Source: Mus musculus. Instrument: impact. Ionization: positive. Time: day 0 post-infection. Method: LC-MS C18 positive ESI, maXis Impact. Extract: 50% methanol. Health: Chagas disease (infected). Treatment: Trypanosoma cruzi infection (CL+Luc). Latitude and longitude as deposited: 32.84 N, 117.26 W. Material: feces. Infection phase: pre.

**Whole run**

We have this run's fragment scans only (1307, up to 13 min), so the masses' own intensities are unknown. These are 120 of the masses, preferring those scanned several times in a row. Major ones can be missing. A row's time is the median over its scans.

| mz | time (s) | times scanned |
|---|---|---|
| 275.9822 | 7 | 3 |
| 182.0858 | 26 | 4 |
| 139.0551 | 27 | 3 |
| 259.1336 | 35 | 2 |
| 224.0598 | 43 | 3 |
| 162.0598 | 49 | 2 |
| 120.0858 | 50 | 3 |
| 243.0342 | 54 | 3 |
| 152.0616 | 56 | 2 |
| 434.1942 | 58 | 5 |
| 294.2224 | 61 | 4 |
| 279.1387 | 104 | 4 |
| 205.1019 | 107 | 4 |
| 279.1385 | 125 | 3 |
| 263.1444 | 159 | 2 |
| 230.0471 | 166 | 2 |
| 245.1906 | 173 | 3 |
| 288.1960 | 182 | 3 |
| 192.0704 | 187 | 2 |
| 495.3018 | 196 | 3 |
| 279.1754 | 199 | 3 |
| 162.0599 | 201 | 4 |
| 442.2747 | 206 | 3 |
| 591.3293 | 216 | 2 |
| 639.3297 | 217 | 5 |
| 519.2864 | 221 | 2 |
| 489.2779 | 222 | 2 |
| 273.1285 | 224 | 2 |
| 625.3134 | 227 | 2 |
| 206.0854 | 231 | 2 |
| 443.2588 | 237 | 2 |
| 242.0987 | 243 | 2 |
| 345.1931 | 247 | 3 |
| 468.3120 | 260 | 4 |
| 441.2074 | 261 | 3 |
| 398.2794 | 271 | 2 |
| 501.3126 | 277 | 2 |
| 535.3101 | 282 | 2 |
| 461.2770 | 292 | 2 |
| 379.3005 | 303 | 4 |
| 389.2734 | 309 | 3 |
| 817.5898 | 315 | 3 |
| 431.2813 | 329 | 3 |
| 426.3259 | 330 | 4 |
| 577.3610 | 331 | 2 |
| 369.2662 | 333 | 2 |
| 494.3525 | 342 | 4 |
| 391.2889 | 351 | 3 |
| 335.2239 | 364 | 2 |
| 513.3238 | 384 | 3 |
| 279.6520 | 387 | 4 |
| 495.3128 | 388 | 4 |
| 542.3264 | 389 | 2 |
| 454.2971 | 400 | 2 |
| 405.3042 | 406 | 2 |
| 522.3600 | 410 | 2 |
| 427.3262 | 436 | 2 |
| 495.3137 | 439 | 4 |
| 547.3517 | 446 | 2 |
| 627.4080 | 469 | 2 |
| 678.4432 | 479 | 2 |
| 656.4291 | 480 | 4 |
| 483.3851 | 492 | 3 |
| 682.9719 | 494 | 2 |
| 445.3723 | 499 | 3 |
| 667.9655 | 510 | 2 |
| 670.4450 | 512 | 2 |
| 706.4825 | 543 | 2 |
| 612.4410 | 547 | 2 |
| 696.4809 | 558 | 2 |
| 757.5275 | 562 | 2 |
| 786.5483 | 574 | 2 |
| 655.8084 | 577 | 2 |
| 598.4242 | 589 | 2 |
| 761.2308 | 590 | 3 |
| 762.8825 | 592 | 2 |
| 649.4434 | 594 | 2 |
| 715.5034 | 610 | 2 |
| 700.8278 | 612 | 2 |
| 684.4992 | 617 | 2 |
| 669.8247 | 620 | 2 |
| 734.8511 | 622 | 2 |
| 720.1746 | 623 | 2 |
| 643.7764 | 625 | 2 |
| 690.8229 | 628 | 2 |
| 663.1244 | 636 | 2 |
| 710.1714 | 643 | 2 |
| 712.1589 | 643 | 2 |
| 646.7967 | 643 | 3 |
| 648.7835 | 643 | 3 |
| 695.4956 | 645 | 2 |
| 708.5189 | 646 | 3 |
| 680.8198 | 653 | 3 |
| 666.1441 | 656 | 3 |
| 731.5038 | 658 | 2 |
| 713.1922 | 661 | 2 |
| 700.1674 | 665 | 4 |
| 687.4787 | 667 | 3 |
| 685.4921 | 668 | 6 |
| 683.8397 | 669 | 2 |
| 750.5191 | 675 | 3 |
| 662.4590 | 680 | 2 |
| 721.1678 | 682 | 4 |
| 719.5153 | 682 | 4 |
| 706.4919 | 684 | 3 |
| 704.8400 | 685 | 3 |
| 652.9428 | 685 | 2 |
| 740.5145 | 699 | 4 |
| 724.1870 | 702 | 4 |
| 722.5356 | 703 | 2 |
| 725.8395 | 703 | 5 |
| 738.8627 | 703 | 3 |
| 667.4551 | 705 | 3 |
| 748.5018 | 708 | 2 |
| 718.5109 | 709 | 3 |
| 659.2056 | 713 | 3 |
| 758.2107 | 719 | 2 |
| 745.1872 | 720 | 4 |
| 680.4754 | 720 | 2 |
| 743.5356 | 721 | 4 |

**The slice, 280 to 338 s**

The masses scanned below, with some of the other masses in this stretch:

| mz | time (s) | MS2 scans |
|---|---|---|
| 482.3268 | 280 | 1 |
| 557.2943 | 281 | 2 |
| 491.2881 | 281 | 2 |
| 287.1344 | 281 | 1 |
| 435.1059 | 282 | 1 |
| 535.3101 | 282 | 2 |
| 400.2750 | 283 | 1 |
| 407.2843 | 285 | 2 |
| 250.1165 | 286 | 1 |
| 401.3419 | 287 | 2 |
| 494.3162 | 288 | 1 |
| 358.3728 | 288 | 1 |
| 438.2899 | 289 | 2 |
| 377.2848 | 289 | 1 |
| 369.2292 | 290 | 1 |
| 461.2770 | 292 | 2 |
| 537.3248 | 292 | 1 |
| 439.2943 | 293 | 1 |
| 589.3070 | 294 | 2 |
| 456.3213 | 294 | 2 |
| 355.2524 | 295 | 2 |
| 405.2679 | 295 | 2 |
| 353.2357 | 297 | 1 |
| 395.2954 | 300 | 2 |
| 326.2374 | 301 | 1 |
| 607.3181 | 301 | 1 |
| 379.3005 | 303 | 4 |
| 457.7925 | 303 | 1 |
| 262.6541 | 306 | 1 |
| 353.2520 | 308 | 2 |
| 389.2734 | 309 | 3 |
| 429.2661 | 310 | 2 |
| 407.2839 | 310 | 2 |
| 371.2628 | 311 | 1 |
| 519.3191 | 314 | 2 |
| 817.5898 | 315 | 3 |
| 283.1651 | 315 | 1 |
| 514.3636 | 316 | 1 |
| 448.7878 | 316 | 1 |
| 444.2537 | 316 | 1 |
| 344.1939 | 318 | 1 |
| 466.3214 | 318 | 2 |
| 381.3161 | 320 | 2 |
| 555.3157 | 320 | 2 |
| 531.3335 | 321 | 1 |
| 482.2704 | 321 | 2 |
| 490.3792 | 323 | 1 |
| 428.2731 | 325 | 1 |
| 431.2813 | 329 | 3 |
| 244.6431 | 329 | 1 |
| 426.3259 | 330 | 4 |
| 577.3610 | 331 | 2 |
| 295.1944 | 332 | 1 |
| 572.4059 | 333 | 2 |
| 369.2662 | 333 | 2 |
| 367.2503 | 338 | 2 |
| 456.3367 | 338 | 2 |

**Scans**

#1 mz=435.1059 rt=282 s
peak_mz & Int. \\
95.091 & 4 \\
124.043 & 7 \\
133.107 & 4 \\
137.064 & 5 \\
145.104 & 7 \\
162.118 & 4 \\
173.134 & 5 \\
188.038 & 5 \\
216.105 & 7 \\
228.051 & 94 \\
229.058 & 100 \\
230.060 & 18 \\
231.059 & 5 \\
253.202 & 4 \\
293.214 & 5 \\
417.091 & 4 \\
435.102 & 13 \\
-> Tentative formulas, best first: C20H23N2O5S2+ 0.35.

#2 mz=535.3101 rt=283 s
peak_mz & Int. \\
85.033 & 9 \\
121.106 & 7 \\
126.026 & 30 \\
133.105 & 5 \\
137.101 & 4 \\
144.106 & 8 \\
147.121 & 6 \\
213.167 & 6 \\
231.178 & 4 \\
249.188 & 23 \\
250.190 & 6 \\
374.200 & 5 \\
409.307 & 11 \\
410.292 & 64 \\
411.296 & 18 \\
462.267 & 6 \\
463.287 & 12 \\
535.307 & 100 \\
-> Best ion formula, uncertain: C25H47N2O8S+. This scan alone may not settle the call.
Candidates for C25H46N2O8S [M+H]+, with the chance of each:
  C[N+](C)(C)CC(CC(=O)[O-])OC(=O)CCCCCCCC=CCCCCCC(=O)NCCS(=O)(=O)O (in silico) 0.14
  other 0.86
Peaks:
  535.307 C25H47N2O8S+ precursor
  410.292 C23H40NO5+
  409.307 C23H41N2O4+
  374.200 C18H32NO5S+
  213.167 C13H25S+
  147.121 C8H19S+
  133.105 C7H17S+

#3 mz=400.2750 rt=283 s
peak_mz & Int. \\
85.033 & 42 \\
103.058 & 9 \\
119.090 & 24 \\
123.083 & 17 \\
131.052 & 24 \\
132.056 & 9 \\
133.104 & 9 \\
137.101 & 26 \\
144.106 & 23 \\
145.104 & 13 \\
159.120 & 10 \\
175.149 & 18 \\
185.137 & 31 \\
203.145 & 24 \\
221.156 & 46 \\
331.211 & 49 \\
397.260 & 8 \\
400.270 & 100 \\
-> Best ion formula, uncertain: C21H38NO6+. This scan alone may not settle the call.

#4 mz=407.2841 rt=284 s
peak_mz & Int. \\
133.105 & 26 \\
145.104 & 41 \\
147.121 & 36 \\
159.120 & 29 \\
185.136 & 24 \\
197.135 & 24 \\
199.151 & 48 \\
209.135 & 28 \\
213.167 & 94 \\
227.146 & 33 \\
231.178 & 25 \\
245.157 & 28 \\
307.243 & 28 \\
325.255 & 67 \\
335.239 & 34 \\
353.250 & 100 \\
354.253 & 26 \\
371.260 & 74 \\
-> The ion is C24H39O5+. This scan alone may not settle the call.
Peaks:
  371.260 C24H35O3+ loss of 2 H2O
  353.250 C24H33O2+ loss of 3 H2O
  335.239 C24H31O+
  325.255 C23H33O+
  307.243 C23H31+
  245.157 C16H21O2+
  231.178 C16H23O+
  213.167 C16H21+
  209.135 C16H17+
  197.135 C15H17+

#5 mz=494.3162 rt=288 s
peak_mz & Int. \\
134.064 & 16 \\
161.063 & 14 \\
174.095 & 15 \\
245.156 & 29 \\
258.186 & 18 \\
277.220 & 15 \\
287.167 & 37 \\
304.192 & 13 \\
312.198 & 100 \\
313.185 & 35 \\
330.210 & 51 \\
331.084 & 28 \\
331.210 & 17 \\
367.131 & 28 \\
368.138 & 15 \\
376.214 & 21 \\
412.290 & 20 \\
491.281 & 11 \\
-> Best ion formula, uncertain: C27H44NO7+. The call may need more than this one scan.

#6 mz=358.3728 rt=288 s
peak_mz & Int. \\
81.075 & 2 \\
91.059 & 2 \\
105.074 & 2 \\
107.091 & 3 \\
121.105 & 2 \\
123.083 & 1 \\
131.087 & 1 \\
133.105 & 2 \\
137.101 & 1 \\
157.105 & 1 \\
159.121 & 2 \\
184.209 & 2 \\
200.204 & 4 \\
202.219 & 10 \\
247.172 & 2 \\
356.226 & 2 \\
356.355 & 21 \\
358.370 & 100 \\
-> The ion is C22H48NO2+. This scan alone may not settle the call.

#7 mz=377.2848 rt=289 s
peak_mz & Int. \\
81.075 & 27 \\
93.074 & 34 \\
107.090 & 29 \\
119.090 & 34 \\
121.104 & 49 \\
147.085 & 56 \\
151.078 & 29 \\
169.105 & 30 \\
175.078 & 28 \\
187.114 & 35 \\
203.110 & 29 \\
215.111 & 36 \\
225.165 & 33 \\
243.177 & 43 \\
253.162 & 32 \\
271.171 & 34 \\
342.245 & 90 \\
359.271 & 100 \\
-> Best ion formula, uncertain: C22H37N2O3+. This scan alone may not settle the call. Much of the strong signal is not assigned to this ion.

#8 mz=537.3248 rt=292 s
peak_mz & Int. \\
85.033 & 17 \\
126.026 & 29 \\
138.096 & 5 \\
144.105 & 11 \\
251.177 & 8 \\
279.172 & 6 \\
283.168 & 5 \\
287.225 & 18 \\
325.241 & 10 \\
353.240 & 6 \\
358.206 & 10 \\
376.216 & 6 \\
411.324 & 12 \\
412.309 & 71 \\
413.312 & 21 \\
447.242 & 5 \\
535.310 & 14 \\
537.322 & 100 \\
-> Likely formula C25H48N2O8S ([M+H]+, ion C25H49N2O8S+).
Candidates for C25H48N2O8S [M+H]+, with the chance of each:
  C[N+](C)(C)CC(CC(=O)[O-])OC(=O)CCCCCCCCCCCCCCC(=O)NCCS(=O)(=O)O (in silico) 0.22
  other 0.78
Peaks:
  537.322 C25H49N2O8S+ precursor
  447.242 C22H39O7S+ loss of C3H10N2O
  412.309 C23H42NO5+
  411.324 C23H43N2O4+
  376.216 C18H34NO5S+
  358.206 C18H32NO4S+
  353.240 C17H37O5S+
  325.241 C19H33O4+
  287.225 C16H31O4+
  279.172 C15H23N2O3+
  251.177 C14H23N2O2+

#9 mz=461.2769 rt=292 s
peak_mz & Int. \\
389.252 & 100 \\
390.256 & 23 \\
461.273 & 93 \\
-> Likely formula C21H42O9 ([M+Na]+, ion C21H42NaO9+).
Candidates for C21H42O9 [M+Na]+, with the chance of each:
  CC(O)COC(C)COC(C)COC(C)COC(C)COC(C)COCCC(=O)O 0.24
  CC(O)COC(C)COC(C)COC(C)COC(C)COC(C)COC(C)C(=O)O (in silico) 0.11
  other 0.65

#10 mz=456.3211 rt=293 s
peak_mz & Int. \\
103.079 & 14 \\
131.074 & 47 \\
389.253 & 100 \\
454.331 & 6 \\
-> Appears at about the same time as scan 9, and the two masses fit one molecule, C21H42O9, as [M+Na]+ there and [M+NH4]+ here. That would make the ion C21H46NO9+.

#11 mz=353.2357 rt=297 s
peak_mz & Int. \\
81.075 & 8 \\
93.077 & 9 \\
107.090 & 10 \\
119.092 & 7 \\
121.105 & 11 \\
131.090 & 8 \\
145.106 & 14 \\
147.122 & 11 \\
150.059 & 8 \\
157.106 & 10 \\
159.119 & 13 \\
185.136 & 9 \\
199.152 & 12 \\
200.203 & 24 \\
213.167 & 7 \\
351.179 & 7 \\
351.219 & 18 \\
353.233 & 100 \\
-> Best ion formula, uncertain: C20H33O5+.

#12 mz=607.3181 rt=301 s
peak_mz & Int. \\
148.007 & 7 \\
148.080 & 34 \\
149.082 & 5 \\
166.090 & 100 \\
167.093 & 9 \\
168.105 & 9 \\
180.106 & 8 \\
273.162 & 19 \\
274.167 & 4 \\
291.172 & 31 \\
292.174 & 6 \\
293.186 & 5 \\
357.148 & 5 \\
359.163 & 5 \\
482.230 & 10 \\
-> Likely formula C33H42N4O7 ([M+H]+, ion C33H43N4O7+). Much of the strong signal is not assigned to this ion.

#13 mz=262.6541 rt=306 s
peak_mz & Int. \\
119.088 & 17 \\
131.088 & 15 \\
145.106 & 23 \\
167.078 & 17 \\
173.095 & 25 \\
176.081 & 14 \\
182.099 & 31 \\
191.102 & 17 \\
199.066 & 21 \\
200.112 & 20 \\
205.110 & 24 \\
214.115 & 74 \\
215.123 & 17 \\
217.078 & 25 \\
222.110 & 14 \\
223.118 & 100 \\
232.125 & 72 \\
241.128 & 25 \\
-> Unknown.

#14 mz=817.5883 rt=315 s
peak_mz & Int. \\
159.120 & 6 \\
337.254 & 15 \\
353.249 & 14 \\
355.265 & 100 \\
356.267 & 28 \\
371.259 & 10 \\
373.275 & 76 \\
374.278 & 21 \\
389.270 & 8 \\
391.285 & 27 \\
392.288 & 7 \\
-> The ion is C48H81O10+.
Peaks:
  391.285 C24H39O4+
  389.270 C24H37O4+
  373.275 C24H37O3+
  371.259 C24H35O3+
  355.265 C24H35O2+
  353.249 C24H33O2+
  337.254 C24H33O+

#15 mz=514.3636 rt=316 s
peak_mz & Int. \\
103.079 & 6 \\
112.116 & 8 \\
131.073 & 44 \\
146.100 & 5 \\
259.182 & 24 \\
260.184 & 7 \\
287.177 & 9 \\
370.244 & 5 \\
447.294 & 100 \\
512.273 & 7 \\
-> Best ion formula, uncertain: C24H52NO10+. This scan alone may not settle the call.
Peaks:
  447.294 C23H43O8+
  370.244 C16H36NO8+

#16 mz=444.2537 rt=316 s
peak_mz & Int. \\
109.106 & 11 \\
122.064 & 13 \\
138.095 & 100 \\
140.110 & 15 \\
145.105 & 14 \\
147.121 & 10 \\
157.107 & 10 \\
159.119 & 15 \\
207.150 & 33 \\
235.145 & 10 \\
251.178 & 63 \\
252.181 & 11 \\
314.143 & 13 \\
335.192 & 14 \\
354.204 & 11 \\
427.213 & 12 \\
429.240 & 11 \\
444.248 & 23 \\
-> Unknown.

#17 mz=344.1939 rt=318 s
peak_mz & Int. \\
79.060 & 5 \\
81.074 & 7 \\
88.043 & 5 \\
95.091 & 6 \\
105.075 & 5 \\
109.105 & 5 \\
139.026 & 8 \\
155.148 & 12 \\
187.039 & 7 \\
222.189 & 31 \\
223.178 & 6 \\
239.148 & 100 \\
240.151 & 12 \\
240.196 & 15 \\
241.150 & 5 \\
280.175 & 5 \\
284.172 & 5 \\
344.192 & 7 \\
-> Tentative formulas, best first: C17H30NO4S+ 0.10.

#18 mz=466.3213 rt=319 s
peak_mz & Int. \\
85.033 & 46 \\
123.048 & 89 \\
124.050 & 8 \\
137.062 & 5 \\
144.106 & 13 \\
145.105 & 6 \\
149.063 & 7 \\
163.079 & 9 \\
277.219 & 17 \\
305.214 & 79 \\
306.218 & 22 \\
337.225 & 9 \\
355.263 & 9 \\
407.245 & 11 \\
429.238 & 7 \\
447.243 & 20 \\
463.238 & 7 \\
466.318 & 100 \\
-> Likely formula C26H43NO6 ([M+H]+, ion C26H44NO6+).

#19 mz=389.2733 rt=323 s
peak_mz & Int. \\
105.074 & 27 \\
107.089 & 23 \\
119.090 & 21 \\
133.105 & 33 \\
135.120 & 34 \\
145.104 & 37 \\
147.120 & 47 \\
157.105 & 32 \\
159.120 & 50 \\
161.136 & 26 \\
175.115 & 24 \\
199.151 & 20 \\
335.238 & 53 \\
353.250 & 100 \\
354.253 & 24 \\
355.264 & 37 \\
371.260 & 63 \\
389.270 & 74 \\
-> The ion is C24H37O4+. This scan alone may not settle the call.

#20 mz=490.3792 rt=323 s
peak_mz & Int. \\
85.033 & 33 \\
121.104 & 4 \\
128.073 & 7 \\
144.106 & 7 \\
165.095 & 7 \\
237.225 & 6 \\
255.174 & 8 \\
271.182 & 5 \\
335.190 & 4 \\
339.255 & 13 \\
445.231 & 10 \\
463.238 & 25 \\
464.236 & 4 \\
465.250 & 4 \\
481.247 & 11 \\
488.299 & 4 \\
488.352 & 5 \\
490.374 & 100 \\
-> No annotation.

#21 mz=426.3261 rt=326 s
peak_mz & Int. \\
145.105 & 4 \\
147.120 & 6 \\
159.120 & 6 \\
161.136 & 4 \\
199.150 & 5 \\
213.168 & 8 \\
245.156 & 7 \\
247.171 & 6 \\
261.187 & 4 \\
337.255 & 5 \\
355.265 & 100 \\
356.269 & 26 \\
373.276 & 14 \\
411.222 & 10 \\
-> [M+NH4]+ of C24H40O5; a weak lead is cholic acid, CC(CCC(=O)O)C1CCC2C3C(O)CC4CC(O)CCC4(C)C3CC(O)C12C or something close to it. This scan alone may not settle the call.
Candidates for C24H40O5 [M+NH4]+, with the chance of each:
  cholic acid, CC(CCC(=O)O)C1CCC2C3C(O)CC4CC(O)CCC4(C)C3CC(O)C12C 0.09
  1,3,12-Trihydroxycholan-24-oic acid, CC(CCC(=O)O)C1CCC2C3CCC4CC(O)CC(O)C4(C)C3CC(O)C12C 0.05
  CC(CCC(=O)O)C1CC(O)C2C3CCC4CC(O)CCC4(C)C3C(O)CC12C 0.03
  other 0.83
Peaks:
  373.276 C24H37O3+ loss of 2 H2O + NH3
  355.265 C24H35O2+
  337.255 C24H33O+
  199.150 C15H19+

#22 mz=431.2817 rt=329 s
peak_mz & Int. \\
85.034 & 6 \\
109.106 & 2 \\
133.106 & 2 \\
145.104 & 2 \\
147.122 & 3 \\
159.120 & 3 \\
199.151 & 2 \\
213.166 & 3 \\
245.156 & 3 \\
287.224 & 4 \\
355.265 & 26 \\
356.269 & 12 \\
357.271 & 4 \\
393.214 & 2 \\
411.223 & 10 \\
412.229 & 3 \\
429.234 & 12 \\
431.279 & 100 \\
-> Comes out with scan 21, and the two masses fit one molecule, C24H40O5, as [M+NH4]+ there and [M+Na]+ here. So this ion is probably C24H40NaO5+.
Peaks:
  431.279 C24H40NaO5+ precursor
  287.224 C16H31O4+
  245.156 C16H21O2+
  213.166 C16H21+

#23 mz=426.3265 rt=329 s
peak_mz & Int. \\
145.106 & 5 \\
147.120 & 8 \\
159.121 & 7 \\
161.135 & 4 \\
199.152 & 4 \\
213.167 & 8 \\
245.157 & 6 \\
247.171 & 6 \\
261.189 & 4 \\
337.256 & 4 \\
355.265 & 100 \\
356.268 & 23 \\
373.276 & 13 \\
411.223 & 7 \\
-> [M+NH4]+ of C24H40O5; a weak lead is cholic acid, CC(CCC(=O)O)C1CCC2C3C(O)CC4CC(O)CCC4(C)C3CC(O)C12C or something close to it. Likely class: Steroids and steroid derivatives. This scan alone may not settle the call.
Candidates for C24H40O5 [M+NH4]+, with the chance of each:
  cholic acid, CC(CCC(=O)O)C1CCC2C3C(O)CC4CC(O)CCC4(C)C3CC(O)C12C 0.09
  1,3,12-Trihydroxycholan-24-oic acid, CC(CCC(=O)O)C1CCC2C3CCC4CC(O)CC(O)C4(C)C3CC(O)C12C 0.05
  CC(CCC(=O)O)C1CC(O)C2C3CCC4CC(O)CCC4(C)C3C(O)CC12C 0.03
  other 0.83
Peaks:
  373.276 C24H37O3+ loss of 2 H2O + NH3
  355.265 C24H35O2+
  337.256 C24H33O+

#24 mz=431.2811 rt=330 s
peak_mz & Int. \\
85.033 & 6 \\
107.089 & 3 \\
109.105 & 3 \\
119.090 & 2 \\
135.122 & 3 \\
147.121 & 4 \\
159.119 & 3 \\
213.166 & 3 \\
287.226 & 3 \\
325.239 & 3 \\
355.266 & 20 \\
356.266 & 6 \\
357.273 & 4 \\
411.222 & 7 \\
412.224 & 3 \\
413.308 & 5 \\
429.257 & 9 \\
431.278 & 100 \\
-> Appears at about the same time as scan 21, and together they fit one molecule, C24H40O5, as [M+NH4]+ there and [M+Na]+ here. The ion is then C24H40NaO5+.

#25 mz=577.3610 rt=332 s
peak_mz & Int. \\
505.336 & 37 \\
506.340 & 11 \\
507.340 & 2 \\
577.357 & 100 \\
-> Likely formula C27H54O11 ([M+Na]+, ion C27H54NaO11+). This ion alone may not settle the call.

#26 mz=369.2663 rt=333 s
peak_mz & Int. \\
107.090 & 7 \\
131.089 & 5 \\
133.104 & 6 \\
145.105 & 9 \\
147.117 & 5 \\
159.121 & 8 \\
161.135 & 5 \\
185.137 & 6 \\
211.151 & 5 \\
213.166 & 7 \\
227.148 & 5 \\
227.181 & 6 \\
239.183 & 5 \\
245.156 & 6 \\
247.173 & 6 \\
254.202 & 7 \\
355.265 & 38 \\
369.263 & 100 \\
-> The ion is C21H37O5+. This ion alone may not settle the call.

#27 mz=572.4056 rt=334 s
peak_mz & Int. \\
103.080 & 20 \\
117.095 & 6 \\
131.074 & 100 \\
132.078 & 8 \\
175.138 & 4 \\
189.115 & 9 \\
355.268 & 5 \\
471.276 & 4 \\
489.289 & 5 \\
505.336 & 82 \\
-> Comes out with scan 25, and together they fit one molecule, C27H54O11, as [M+Na]+ there and [M+NH4]+ here. That would make the ion C27H58NO11+.
Peaks:
  505.336 C26H49O9+

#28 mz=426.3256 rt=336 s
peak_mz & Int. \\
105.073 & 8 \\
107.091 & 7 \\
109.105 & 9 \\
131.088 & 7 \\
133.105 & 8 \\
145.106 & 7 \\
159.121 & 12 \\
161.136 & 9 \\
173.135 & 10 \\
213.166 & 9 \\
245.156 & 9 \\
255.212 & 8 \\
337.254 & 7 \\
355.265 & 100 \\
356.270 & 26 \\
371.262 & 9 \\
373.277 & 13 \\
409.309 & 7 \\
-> [M+NH4]+ of C24H40O5; a weak lead is cholic acid, CC(CCC(=O)O)C1CCC2C3C(O)CC4CC(O)CCC4(C)C3CC(O)C12C or something close to it.
Candidates for C24H40O5 [M+NH4]+, with the chance of each:
  cholic acid, CC(CCC(=O)O)C1CCC2C3C(O)CC4CC(O)CCC4(C)C3CC(O)C12C 0.38
  Muricholic acid, CC(CCC(=O)O)C1CCC2C3C(O)C(O)C4CC(O)CCC4(C)C3CCC12C 0.10
  CC(CCC(=O)O)C1CC(O)C2C3CCC4CC(O)CCC4(C)C3C(O)CC12C 0.04
  CC(CCC(=O)O)C1CCC2C3C(O)CC4CC(O)CCC4(C)C3C(O)CC12C 0.04
  avicholic acid, CC(CCC(=O)O)C1C(O)CC2C3C(O)CC4CC(O)CCC4(C)C3CCC21C 0.04
  other 0.40
Peaks:
  373.277 C24H37O3+ loss of 2 H2O + NH3
  355.265 C24H35O2+
  337.254 C24H33O+
  213.166 C16H21+

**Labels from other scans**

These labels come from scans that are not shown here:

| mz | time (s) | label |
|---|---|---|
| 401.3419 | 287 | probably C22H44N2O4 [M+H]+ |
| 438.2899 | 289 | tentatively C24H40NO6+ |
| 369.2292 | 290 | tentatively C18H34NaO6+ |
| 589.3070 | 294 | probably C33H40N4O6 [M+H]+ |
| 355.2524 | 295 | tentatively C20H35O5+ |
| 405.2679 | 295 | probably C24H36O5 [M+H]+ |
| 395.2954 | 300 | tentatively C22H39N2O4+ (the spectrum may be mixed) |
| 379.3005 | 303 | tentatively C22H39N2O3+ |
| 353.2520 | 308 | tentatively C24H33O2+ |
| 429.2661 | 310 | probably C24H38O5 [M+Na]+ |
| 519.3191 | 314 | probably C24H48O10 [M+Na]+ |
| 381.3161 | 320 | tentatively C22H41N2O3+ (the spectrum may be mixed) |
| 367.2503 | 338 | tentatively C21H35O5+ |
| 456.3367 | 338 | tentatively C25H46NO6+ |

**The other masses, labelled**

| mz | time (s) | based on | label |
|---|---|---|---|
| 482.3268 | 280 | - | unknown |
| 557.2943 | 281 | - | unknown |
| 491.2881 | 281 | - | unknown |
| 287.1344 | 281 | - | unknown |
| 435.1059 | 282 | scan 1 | unknown |
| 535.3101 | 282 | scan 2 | tentatively C25H47N2O8S+ |
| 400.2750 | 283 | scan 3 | tentatively C21H38NO6+ |
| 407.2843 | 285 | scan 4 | probably C24H39O5+ |
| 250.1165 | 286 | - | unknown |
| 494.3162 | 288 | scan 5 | tentatively C27H44NO7+ |
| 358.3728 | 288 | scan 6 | probably C22H48NO2+ |
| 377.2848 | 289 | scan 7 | tentatively C22H37N2O3+ (the spectrum may be mixed) |
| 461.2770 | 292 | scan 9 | probably C21H42O9 [M+Na]+ |
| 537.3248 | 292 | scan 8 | probably C25H48N2O8S [M+H]+ |
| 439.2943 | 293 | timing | probably [M+H]+ of the molecule that gives 461.2770 (C21H42O9) |
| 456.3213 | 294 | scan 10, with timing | probably [M+NH4]+ of the molecule that gives 461.2770 (C21H42O9) |
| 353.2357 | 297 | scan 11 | tentatively C20H33O5+ |
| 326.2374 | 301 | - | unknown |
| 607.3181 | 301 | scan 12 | probably C33H42N4O7 [M+H]+ (the spectrum may be mixed) |
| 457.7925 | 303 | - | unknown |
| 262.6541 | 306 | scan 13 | unknown |
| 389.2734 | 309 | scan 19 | probably C24H37O4+ |
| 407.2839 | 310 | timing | probably [M+H]+ of the molecule that gives 429.2661 (C24H38O5) |
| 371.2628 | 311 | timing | probably [M+H-2H2O]+ of the molecule that gives 429.2661 (C24H38O5) |
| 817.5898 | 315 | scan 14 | C48H81O10+ |
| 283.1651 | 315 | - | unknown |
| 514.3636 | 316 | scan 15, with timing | probably [M+NH4]+ of the molecule that gives 519.3191 (C24H48O10) |
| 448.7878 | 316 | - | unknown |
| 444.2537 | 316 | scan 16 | unknown |
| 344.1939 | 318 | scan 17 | unknown |
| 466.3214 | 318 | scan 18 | probably C26H43NO6 [M+H]+ |
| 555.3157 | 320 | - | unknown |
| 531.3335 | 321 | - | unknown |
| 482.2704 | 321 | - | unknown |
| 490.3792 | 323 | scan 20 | unknown |
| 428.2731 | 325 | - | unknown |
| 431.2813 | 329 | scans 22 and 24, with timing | probably [M+Na]+ of the molecule that gives 426.3259 (tentatively cholic acid or an isomer) |
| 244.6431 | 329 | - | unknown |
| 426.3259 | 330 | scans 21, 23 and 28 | tentatively cholic acid or an isomer, C24H40O5 [M+NH4]+ |
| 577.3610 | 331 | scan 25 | probably C27H54O11 [M+Na]+ |
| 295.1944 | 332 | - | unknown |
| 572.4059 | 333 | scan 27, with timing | probably [M+NH4]+ of the molecule that gives 577.3610 (C27H54O11) |
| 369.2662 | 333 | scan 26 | probably C21H37O5+ |

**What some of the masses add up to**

- At 292 s, 3 masses probably come from one molecule, C21H42O9: 461.2770 [M+Na]+, 439.2943 [M+H]+ and 456.3213 [M+NH4]+.
- At 310 s, 3 masses probably come from one molecule, C24H38O5: 429.2661 [M+Na]+, 407.2839 [M+H]+ and 371.2628 [M+H-2H2O]+.
- At 314 s, 2 masses probably come from one molecule, C24H48O10: 519.3191 [M+Na]+ and 514.3636 [M+NH4]+.
- At 330 s, 2 masses probably come from one molecule, tentatively cholic acid or an isomer (C24H40O5): 426.3259 [M+NH4]+ and 431.2813 [M+Na]+.
- At 331 s, 2 masses probably come from one molecule, C27H54O11: 577.3610 [M+Na]+ and 572.4059 [M+NH4]+.